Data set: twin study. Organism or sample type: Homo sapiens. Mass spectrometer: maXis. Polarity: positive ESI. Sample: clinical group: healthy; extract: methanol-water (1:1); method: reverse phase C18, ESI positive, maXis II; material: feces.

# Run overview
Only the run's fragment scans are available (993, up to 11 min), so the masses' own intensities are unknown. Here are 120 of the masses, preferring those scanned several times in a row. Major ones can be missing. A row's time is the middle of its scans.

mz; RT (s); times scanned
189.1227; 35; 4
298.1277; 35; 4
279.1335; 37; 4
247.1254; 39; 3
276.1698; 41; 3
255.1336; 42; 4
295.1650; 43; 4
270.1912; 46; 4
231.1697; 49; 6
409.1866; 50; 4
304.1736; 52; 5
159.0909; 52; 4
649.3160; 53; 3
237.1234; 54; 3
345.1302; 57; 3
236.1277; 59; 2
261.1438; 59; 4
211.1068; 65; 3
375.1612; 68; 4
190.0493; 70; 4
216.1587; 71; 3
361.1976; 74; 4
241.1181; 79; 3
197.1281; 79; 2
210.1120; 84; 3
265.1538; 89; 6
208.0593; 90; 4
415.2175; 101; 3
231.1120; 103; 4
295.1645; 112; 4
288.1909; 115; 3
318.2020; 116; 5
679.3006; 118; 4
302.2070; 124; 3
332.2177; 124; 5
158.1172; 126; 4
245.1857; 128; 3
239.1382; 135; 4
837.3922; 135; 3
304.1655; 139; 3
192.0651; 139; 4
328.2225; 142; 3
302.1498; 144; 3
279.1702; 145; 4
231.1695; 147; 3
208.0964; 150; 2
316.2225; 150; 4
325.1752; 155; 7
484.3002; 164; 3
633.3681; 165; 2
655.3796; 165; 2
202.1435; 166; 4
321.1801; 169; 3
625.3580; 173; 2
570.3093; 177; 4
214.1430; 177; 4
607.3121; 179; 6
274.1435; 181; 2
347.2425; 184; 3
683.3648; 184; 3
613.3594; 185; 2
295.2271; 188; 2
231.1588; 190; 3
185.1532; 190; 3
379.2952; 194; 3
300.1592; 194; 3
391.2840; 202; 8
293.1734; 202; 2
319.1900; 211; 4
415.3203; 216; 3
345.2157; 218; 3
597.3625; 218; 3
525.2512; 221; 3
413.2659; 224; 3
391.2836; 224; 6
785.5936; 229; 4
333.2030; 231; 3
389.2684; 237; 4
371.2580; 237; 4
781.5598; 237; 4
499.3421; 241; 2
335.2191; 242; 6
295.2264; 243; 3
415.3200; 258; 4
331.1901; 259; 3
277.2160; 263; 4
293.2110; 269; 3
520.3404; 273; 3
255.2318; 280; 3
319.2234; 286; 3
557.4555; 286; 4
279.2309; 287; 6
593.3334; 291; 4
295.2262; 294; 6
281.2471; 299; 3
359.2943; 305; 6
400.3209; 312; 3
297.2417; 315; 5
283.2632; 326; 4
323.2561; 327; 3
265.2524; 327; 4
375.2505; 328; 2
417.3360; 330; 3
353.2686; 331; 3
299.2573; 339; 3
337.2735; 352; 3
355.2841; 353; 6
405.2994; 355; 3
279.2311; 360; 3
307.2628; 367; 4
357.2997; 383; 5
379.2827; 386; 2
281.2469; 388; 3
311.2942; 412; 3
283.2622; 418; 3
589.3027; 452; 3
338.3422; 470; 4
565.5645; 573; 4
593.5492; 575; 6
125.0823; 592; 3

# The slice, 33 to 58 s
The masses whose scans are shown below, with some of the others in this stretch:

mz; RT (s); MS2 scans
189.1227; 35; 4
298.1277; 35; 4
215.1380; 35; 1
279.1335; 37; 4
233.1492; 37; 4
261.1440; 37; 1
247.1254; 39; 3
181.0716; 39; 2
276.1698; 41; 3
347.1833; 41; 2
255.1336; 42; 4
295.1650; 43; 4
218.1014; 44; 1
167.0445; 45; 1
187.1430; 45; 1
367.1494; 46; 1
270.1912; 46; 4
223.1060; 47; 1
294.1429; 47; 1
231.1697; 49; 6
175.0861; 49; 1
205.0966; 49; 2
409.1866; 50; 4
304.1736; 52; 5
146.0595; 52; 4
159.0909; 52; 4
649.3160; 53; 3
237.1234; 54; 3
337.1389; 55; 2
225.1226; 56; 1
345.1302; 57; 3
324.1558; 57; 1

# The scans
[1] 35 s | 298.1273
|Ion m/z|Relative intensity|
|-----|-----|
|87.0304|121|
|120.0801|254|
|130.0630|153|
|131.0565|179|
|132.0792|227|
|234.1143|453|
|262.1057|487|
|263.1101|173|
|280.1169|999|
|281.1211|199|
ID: Likely formula C14H19NO6 ([M+H]+, ion C14H20NO6+).
Peaks:
280.1169 C14H18NO5+ (H2O lost)
262.1057 C14H16NO4+ (2 H2O lost)
132.0792 C9H10N+
120.0801 C8H10N+
Chance of each structure for C14H19NO6 [M+H]+:
24% O=C(O)C(Cc1ccccc1)NCC1(O)OCC(O)C1O
19% O=C(O)C(Cc1ccccc1)NCC(=O)C(O)C(O)CO
57% something else

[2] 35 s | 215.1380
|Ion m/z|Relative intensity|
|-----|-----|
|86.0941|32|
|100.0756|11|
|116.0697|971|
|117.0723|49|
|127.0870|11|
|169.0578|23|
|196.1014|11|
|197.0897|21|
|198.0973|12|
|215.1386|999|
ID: Likely formula C10H18N2O3 ([M+H]+, ion C10H19N2O3+).
Peaks:
215.1386 C10H19N2O3+ precursor
116.0697 C5H10NO2+ (C5H9NO lost)

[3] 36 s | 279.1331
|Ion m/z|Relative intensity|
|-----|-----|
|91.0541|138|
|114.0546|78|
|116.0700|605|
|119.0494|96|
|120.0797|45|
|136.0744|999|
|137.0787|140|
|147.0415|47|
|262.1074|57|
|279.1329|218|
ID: Tentative: tyrosyl-proline (C14H18N2O4, [M+H]+), NC(Cc1ccc(O)cc1)C(=O)N1CCCC1C(=O)O, or a close isomer.
Peaks:
279.1329 C14H19N2O4+ precursor
262.1074 C14H16NO4+ (NH3 lost)
136.0744 C8H10NO+
120.0797 C8H10N+
119.0494 C8H7O+
116.0700 C5H10NO2+
114.0546 C5H8NO2+
91.0541 C7H7+

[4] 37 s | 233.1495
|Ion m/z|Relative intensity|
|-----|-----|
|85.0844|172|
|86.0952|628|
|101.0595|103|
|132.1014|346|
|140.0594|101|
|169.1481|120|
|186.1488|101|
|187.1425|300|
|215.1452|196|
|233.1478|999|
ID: Composition C10H21N2O4+; not identified further.

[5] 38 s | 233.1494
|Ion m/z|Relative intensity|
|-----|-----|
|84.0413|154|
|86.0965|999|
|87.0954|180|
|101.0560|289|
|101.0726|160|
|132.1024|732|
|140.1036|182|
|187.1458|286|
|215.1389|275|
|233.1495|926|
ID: Likely formula C10H20N2O4 ([M+H]+, ion C10H21N2O4+). Likely class: Carboxylic acids and derivatives.
Peaks:
233.1495 C10H21N2O4+ precursor
215.1389 C10H19N2O3+ (H2O lost)
132.1024 C6H14NO2+
86.0965 C5H12N+

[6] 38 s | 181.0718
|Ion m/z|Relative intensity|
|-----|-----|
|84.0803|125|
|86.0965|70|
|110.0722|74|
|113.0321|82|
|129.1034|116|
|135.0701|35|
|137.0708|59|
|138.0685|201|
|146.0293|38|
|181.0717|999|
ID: Tentative composition C7H9N4O2+.

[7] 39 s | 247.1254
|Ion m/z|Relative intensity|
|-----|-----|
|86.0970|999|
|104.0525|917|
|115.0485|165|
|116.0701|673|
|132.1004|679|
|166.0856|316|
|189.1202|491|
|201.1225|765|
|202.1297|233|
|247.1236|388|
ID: Small ions: 86.0970 C5H12N+. Possible markers: 86.0970 (leucine or isoleucine immonium).

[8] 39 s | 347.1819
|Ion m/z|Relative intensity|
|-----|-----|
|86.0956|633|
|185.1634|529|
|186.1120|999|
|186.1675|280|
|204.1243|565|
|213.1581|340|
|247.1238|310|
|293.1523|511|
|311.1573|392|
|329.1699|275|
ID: Precursor loses H2O to 329.1699. Small ions: 86.0956 C5H12N+. Possible markers: 86.0956 (leucine or isoleucine immonium).

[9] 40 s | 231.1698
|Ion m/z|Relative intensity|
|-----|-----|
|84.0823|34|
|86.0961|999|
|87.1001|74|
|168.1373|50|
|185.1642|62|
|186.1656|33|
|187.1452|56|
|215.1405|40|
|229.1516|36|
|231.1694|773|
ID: [M+H]+ of C11H22N2O3; probably ValylIsoleucine, CCC(C)C(NC(=O)C(N)C(C)C)C(=O)O or a near isomer. This scan alone may not settle the call.
Peaks:
231.1694 C11H23N2O3+ precursor
185.1642 C10H21N2O+ (CH2O2 lost)
168.1373 C10H18NO+ (CH5NO2 lost)
86.0961 C5H12N+

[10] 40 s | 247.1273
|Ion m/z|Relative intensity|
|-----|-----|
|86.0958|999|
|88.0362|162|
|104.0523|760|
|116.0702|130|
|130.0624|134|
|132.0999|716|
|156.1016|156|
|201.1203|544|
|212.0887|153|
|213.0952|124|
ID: Tentatively aspartylleucine, CC(C)CC(NC(=O)C(N)CC(=O)O)C(=O)O or a related isomer (C10H18N2O5, [M+H]+).

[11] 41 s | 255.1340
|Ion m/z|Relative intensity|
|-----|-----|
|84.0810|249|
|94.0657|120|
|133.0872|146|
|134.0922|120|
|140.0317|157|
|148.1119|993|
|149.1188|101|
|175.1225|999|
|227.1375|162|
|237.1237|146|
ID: Tentatively pyrraline, NC(CCCCn1c(C=O)ccc1CO)C(=O)O (C12H18N2O4, [M+H]+). Likely class: Carboxylic acids and derivatives.
Peaks:
237.1237 C12H17N2O3+ (H2O lost)
227.1375 C11H19N2O3+ (CO lost)
175.1225 C11H15N2+ (CH4O4 lost)
149.1188 C10H15N+•
148.1119 C10H14N+
133.0872 C9H11N+•
94.0657 C6H8N+
84.0810 C5H10N+
Chance of each structure for C12H18N2O4 [M+H]+:
67% pyrraline, NC(CCCCn1c(C=O)ccc1CO)C(=O)O
4% NC(CCCCc1cc(CO)[nH]c1C=O)C(=O)O
29% something else

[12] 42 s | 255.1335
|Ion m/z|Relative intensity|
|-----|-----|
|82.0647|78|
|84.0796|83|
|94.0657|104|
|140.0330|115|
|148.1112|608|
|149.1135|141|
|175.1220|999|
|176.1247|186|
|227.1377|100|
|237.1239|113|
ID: Likely pyrraline, NC(CCCCn1c(C=O)ccc1CO)C(=O)O (C12H18N2O4, [M+H]+).
Peaks:
237.1239 C12H17N2O3+ (H2O lost)
227.1377 C11H19N2O3+ (CO lost)
175.1220 C11H15N2+ (CH4O4 lost)
148.1112 C10H14N+
140.0330 C6H6NO3+
94.0657 C6H8N+
84.0796 C5H10N+
82.0647 C5H8N+
Chance of each structure for C12H18N2O4 [M+H]+:
74% pyrraline, NC(CCCCn1c(C=O)ccc1CO)C(=O)O
26% something else

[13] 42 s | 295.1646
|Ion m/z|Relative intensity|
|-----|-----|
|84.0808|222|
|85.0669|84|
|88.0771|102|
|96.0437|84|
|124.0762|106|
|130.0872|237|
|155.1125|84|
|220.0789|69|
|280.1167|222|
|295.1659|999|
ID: Tentative composition C15H23N2O4+.

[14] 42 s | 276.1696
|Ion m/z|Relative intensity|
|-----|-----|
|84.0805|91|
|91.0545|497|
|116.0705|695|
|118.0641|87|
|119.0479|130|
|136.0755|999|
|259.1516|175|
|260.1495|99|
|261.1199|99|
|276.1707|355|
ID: Likely formula C15H21N3O2 ([M+H]+, ion C15H22N3O2+).
Peaks:
276.1707 C15H22N3O2+ precursor
136.0755 C8H10NO+
119.0479 C8H7O+
118.0641 C8H8N+
116.0705 C5H10NO2+
91.0545 C7H7+
84.0805 C5H10N+

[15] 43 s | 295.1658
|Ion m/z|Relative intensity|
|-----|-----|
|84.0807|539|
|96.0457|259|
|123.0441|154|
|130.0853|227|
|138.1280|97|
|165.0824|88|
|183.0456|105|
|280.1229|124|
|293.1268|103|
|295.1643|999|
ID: Small ions: 138.1280 C9H16N+, 123.0441 C7H7O2+, 84.0807 C5H10N+. Possible markers: 84.0807 (lysine or pipecolate immonium).

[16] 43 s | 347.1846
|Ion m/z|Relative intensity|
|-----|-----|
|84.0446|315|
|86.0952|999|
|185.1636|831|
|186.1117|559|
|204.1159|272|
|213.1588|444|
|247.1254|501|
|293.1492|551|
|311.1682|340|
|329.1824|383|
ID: Small ions: 86.0952 C5H12N+, 84.0446 C4H6NO+. Possible markers: 86.0952 (leucine or isoleucine immonium), 84.0446 (glutamate or glutamine fragment).

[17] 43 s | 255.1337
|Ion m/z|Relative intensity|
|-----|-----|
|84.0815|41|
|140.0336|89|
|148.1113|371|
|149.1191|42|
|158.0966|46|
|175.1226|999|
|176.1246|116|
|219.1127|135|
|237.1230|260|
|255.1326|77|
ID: Tentatively pyrraline, NC(CCCCn1c(C=O)ccc1CO)C(=O)O (C12H18N2O4, [M+H]+).
Peaks:
255.1326 C12H19N2O4+ precursor
237.1230 C12H17N2O3+ (H2O lost)
219.1127 C12H15N2O2+ (2 H2O lost)
175.1226 C11H15N2+ (CH4O4 lost)
158.0966 C11H12N+
148.1113 C10H14N+
140.0336 C6H6NO3+
84.0815 C5H10N+
Chance of each structure for C12H18N2O4 [M+H]+:
65% pyrraline, NC(CCCCn1c(C=O)ccc1CO)C(=O)O
3% NCCCCC(C(=O)O)n1c(C=O)ccc1CO (in silico)
32% something else

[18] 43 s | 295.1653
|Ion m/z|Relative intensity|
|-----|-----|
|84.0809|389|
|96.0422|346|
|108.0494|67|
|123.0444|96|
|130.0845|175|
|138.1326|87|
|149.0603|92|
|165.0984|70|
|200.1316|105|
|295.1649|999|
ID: Small ions: 123.0444 C7H7O2+, 84.0809 C5H10N+. Possible markers: 84.0809 (lysine or pipecolate immonium).

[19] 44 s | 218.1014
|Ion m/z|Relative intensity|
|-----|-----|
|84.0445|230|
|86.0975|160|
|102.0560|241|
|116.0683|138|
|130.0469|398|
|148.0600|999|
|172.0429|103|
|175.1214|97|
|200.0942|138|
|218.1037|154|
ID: Likely formula C9H15NO5 ([M+H]+, ion C9H16NO5+). Likely class: Carboxylic acids and derivatives.
Peaks:
218.1037 C9H16NO5+ precursor
148.0600 C5H10NO4+ (C4H6O lost)
84.0445 C4H6NO+
Chance of each structure for C9H15NO5 [M+H]+:
23% 2-(butanoylamino)pentanedioic acid, CCCC(=O)NC(CCC(=O)O)C(=O)O
77% something else

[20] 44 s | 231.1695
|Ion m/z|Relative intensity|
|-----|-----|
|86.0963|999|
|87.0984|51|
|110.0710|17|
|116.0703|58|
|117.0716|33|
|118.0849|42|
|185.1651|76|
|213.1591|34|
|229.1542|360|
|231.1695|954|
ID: Likely formula C11H22N2O3 ([M+H]+, ion C11H23N2O3+). Likely class: Carboxylic acids and derivatives.
Peaks:
231.1695 C11H23N2O3+ precursor
185.1651 C10H21N2O+ (CH2O2 lost)
118.0849 C5H12NO2+
116.0703 C5H10NO2+
86.0963 C5H12N+

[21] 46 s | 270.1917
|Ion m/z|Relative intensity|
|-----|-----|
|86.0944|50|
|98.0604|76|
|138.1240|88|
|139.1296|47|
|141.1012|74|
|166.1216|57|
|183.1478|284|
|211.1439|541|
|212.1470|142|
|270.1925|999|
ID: Tentative composition C12H24N5O2+.
Peaks:
270.1925 C12H24N5O2+ precursor
211.1439 C11H19N2O2+ (CH5N3 lost)
183.1478 C10H19N2O+ (C2H5N3O lost)
166.1216 C10H16NO+
141.1012 C7H13N2O+
98.0604 C5H8NO+
Chance of each structure for C12H23N5O2 [M+H]+:
39% cyclo(L-Leu-Arg), CC(C)CC1NC(=O)C(CCCNC(=N)N)NC1=O
3% CCC(C)C1NC(=O)C(CCCNC(=N)N)NC1=O (in silico)
58% something else

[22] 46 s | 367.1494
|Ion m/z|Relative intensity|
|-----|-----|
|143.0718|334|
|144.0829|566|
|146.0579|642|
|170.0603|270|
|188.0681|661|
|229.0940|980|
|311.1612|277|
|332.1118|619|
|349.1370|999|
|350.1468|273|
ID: Tentative composition C17H23N2O7+.
Peaks:
350.1468 C17H22N2O6+•
349.1370 C17H21N2O6+ (H2O lost)
332.1118 C17H18NO6+ (H2O + NH3 lost)
229.0940 C10H15NO5+•
170.0603 C11H8NO+
143.0718 C10H9N+•

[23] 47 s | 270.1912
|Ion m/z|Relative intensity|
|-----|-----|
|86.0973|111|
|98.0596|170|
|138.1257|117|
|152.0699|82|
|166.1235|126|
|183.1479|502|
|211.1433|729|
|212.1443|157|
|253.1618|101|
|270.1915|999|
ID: Likely formula C12H23N5O2 ([M+H]+, ion C12H24N5O2+). Likely class: Carboxylic acids and derivatives.
Peaks:
270.1915 C12H24N5O2+ precursor
211.1433 C11H19N2O2+ (CH5N3 lost)
183.1479 C10H19N2O+ (C2H5N3O lost)
152.0699 C8H10NO2+
98.0596 C5H8NO+
Chance of each structure for C12H23N5O2 [M+H]+:
39% cyclo(L-Leu-Arg), CC(C)CC1NC(=O)C(CCCNC(=N)N)NC1=O
6% CCC(C)C1NC(=O)C(CCCNC(=N)N)NC1=O (in silico)
55% something else

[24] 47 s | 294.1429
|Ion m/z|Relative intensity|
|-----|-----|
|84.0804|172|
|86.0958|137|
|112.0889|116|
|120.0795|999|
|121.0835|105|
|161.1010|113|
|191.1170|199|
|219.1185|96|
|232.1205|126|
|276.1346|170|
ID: Tentative composition C14H20N3O4+. This scan alone may not settle the call.
Peaks:
276.1346 C14H18N3O3+ (H2O lost)
232.1205 C13H16N2O2+•
191.1170 C11H15N2O+
120.0795 C8H10N+
86.0958 C5H12N+
84.0804 C5H10N+

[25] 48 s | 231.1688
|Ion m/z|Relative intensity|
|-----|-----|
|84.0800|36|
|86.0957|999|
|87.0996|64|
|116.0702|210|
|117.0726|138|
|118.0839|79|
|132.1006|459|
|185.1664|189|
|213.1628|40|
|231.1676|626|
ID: Likely formula C11H22N2O3 ([M+H]+, ion C11H23N2O3+).
Peaks:
231.1676 C11H23N2O3+ precursor
132.1006 C6H14NO2+ (C5H9NO lost)
116.0702 C5H10NO2+
86.0957 C5H12N+

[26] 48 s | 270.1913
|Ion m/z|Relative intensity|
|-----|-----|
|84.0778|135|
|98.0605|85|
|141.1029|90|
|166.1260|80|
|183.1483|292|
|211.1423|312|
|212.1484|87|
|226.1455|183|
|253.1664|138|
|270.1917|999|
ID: Tentative composition C12H24N5O2+. This scan alone may not settle the call.

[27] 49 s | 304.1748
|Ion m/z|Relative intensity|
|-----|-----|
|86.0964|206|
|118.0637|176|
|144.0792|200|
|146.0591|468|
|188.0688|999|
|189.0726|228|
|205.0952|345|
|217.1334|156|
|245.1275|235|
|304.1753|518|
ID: Small ions: 86.0964 C5H12N+. Possible markers: 86.0964 (leucine or isoleucine immonium).

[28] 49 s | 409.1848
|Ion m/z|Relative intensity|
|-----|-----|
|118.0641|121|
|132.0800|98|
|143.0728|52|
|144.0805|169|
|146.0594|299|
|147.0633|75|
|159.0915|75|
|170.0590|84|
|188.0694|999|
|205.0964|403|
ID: Composition C22H25N4O4+; not identified further.
Peaks:
205.0964 C11H13N2O2+
188.0694 C11H10NO2+
170.0590 C11H8NO+
159.0915 C10H11N2+
146.0594 C9H8NO+
144.0805 C10H10N+
132.0800 C9H10N+
118.0641 C8H8N+

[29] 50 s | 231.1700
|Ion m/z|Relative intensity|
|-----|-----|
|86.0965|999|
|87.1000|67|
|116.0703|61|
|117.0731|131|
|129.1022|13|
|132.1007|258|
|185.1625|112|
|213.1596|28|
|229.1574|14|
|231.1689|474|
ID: Likely formula C11H22N2O3 ([M+H]+, ion C11H23N2O3+).
Peaks:
231.1689 C11H23N2O3+ precursor
132.1007 C6H14NO2+ (C5H9NO lost)
116.0703 C5H10NO2+
86.0965 C5H12N+

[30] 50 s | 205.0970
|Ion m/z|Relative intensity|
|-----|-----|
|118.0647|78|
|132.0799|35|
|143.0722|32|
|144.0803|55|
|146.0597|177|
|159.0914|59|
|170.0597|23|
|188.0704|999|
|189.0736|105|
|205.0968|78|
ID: C11H12N2O2, seen as [M+H]+. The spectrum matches Tryptophan, NC(Cc1c[nH]c2ccccc12)C(=O)O (MSI level 2). The isomer O=C(O)CNCc1c[nH]c2ccccc12 fits about as well.
Peaks:
205.0968 C11H13N2O2+ precursor
188.0704 C11H10NO2+ (NH3 lost)
170.0597 C11H8NO+ (H2O + NH3 lost)
159.0914 C10H11N2+ (CH2O2 lost)
146.0597 C9H8NO+ (C2H5NO lost)
144.0803 C10H10N+ (CH3NO2 lost)
132.0799 C9H10N+ (C2H3NO2 lost)
118.0647 C8H8N+ (C3H5NO2 lost)

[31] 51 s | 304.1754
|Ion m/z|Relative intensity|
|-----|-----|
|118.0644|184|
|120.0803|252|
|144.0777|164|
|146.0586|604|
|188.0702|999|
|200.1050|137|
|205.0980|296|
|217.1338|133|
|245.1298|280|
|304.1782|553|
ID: No annotation.

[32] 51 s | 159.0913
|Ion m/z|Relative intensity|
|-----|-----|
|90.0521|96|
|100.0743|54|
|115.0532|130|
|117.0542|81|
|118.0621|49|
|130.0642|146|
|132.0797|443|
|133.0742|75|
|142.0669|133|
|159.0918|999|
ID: Composition C10H11N2+; not identified further. This scan alone may not settle the call.
Peaks:
159.0918 C10H11N2+ precursor
132.0797 C9H10N+ (HCN lost)
130.0642 C9H8N+ (CH3N lost)
115.0532 C9H7+ (CH4N2 lost)
Chance of each structure:
17% 1,2,3,4-tetrahydropyrrolo[2,3-b]indole, c1ccc2c3c([nH]c2c1)NCC3 as [M+H]+
3% 2-amino-1-(1H-indol-3-yl)ethanol, NCC(O)c1c[nH]c2ccccc12 as [M+H-H2O]+
80% something else

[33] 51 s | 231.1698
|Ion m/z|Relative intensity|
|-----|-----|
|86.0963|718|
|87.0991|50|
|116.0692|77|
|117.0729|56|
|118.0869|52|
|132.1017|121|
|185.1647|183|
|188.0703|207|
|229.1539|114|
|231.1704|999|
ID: Likely formula C11H22N2O3 ([M+H]+, ion C11H23N2O3+).
Peaks:
231.1704 C11H23N2O3+ precursor
185.1647 C10H21N2O+ (CH2O2 lost)
132.1017 C6H14NO2+ (C5H9NO lost)
116.0692 C5H10NO2+
86.0963 C5H12N+

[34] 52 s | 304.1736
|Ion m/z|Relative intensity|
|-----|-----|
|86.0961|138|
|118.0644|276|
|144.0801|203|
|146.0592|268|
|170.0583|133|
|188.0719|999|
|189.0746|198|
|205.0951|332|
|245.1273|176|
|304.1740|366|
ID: Small ions: 144.0801 C10H10N+, 118.0644 C8H8N+, 86.0961 C5H12N+.

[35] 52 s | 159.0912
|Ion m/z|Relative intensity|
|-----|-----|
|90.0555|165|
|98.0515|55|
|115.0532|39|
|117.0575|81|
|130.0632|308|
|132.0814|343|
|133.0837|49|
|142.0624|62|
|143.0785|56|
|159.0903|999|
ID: Composition C10H11N2+; not identified further. This scan alone may not settle the call.

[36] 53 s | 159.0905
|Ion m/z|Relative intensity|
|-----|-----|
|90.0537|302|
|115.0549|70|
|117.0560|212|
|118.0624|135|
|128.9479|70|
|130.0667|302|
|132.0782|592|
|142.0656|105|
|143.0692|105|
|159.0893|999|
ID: Small ions: 142.0656 C10H8N+.

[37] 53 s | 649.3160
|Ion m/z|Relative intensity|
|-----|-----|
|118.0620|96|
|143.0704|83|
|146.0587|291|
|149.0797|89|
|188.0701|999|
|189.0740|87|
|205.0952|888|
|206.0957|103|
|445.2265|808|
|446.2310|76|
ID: Small ions: 143.0704 C7H11O3+.

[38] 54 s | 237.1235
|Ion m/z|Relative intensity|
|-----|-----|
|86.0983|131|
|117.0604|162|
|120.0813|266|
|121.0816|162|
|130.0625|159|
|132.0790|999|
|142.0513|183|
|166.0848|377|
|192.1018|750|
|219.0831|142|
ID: Likely formula C12H16N2O3 ([M+H]+, ion C12H17N2O3+).

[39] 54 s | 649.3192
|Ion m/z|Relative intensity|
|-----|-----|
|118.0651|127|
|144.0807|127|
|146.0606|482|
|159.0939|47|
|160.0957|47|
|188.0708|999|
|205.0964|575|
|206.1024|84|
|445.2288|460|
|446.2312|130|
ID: Small ions: 144.0807 C10H10N+, 118.0651 C8H8N+.

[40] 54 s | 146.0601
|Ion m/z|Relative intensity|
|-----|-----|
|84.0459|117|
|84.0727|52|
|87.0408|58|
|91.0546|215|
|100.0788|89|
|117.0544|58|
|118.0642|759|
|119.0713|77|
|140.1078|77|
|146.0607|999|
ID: Composition C9H8NO+; not identified further. This scan alone may not settle the call.
Peaks:
146.0607 C9H8NO+ precursor
118.0642 C8H8N+ (CO lost)
91.0546 C7H7+ (C2HNO lost)

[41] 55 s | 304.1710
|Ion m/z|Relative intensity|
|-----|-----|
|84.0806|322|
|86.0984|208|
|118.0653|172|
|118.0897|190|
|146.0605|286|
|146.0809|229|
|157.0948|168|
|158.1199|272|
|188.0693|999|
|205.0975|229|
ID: Small ions: 118.0653 C8H8N+, 84.0806 C5H10N+. Possible markers: 84.0806 (lysine or pipecolate immonium).

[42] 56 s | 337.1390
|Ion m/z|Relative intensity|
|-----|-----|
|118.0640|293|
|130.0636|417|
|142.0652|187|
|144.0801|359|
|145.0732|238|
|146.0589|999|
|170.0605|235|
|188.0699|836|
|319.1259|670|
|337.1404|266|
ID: Tentative composition C16H21N2O6+.
Peaks:
337.1404 C16H21N2O6+ precursor
319.1259 C16H19N2O5+ (H2O lost)
188.0699 C11H10NO2+
170.0605 C11H8NO+
146.0589 C9H8NO+
144.0801 C10H10N+
142.0652 C10H8N+
130.0636 C9H8N+
118.0640 C8H8N+

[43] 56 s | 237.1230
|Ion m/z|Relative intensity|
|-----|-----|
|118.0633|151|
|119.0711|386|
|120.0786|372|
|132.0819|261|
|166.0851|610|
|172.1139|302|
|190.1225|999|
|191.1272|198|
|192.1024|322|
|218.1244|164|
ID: Likely formula C12H16N2O3 ([M+H]+, ion C12H17N2O3+).

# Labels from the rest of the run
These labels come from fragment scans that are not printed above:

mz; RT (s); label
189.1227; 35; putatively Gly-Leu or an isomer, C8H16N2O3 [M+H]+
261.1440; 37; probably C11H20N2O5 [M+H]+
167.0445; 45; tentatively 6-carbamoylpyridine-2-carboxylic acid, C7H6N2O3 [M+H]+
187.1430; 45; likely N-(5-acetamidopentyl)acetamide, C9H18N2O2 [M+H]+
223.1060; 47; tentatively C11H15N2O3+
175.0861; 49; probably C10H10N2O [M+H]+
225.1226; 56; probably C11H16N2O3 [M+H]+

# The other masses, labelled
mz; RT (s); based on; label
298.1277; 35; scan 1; probably C14H19NO6 [M+H]+
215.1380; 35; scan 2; probably C10H18N2O3 [M+H]+
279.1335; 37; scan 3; tentatively tyrosyl-proline or an isomer, C14H18N2O4 [M+H]+
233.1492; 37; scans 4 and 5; probably C10H20N2O4 [M+H]+
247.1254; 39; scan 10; tentatively aspartylleucine or an isomer, C10H18N2O5 [M+H]+
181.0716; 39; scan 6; tentatively C7H9N4O2+
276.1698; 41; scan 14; probably C15H21N3O2 [M+H]+
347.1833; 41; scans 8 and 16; unknown
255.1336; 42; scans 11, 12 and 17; likely pyrraline, C12H18N2O4 [M+H]+
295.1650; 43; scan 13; tentatively C15H23N2O4+
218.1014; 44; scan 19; probably C9H15NO5 [M+H]+
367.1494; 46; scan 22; tentatively C17H23N2O7+
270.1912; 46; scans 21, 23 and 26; probably C12H23N5O2 [M+H]+
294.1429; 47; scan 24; tentatively C14H20N3O4+
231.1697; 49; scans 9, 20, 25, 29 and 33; likely ValylIsoleucine or an isomer, C11H22N2O3 [M+H]+
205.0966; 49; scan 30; putatively Tryptophan or an isomer, C11H12N2O2 [M+H]+
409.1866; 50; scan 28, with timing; probably [2M+H]+ of the molecule that gives 205.0966 (putatively Tryptophan or an isomer)
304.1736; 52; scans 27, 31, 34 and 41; unknown
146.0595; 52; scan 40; probably C9H8NO+
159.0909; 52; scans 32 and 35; probably C10H11N2+
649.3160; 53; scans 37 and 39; unknown
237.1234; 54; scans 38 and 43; probably C12H16N2O3 [M+H]+
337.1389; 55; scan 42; tentatively C16H21N2O6+
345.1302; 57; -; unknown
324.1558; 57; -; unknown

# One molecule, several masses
- At 49 s, 2 masses probably come from one molecule, putatively Tryptophan or an isomer (C11H12N2O2): 205.0966 [M+H]+ and 409.1866 [2M+H]+.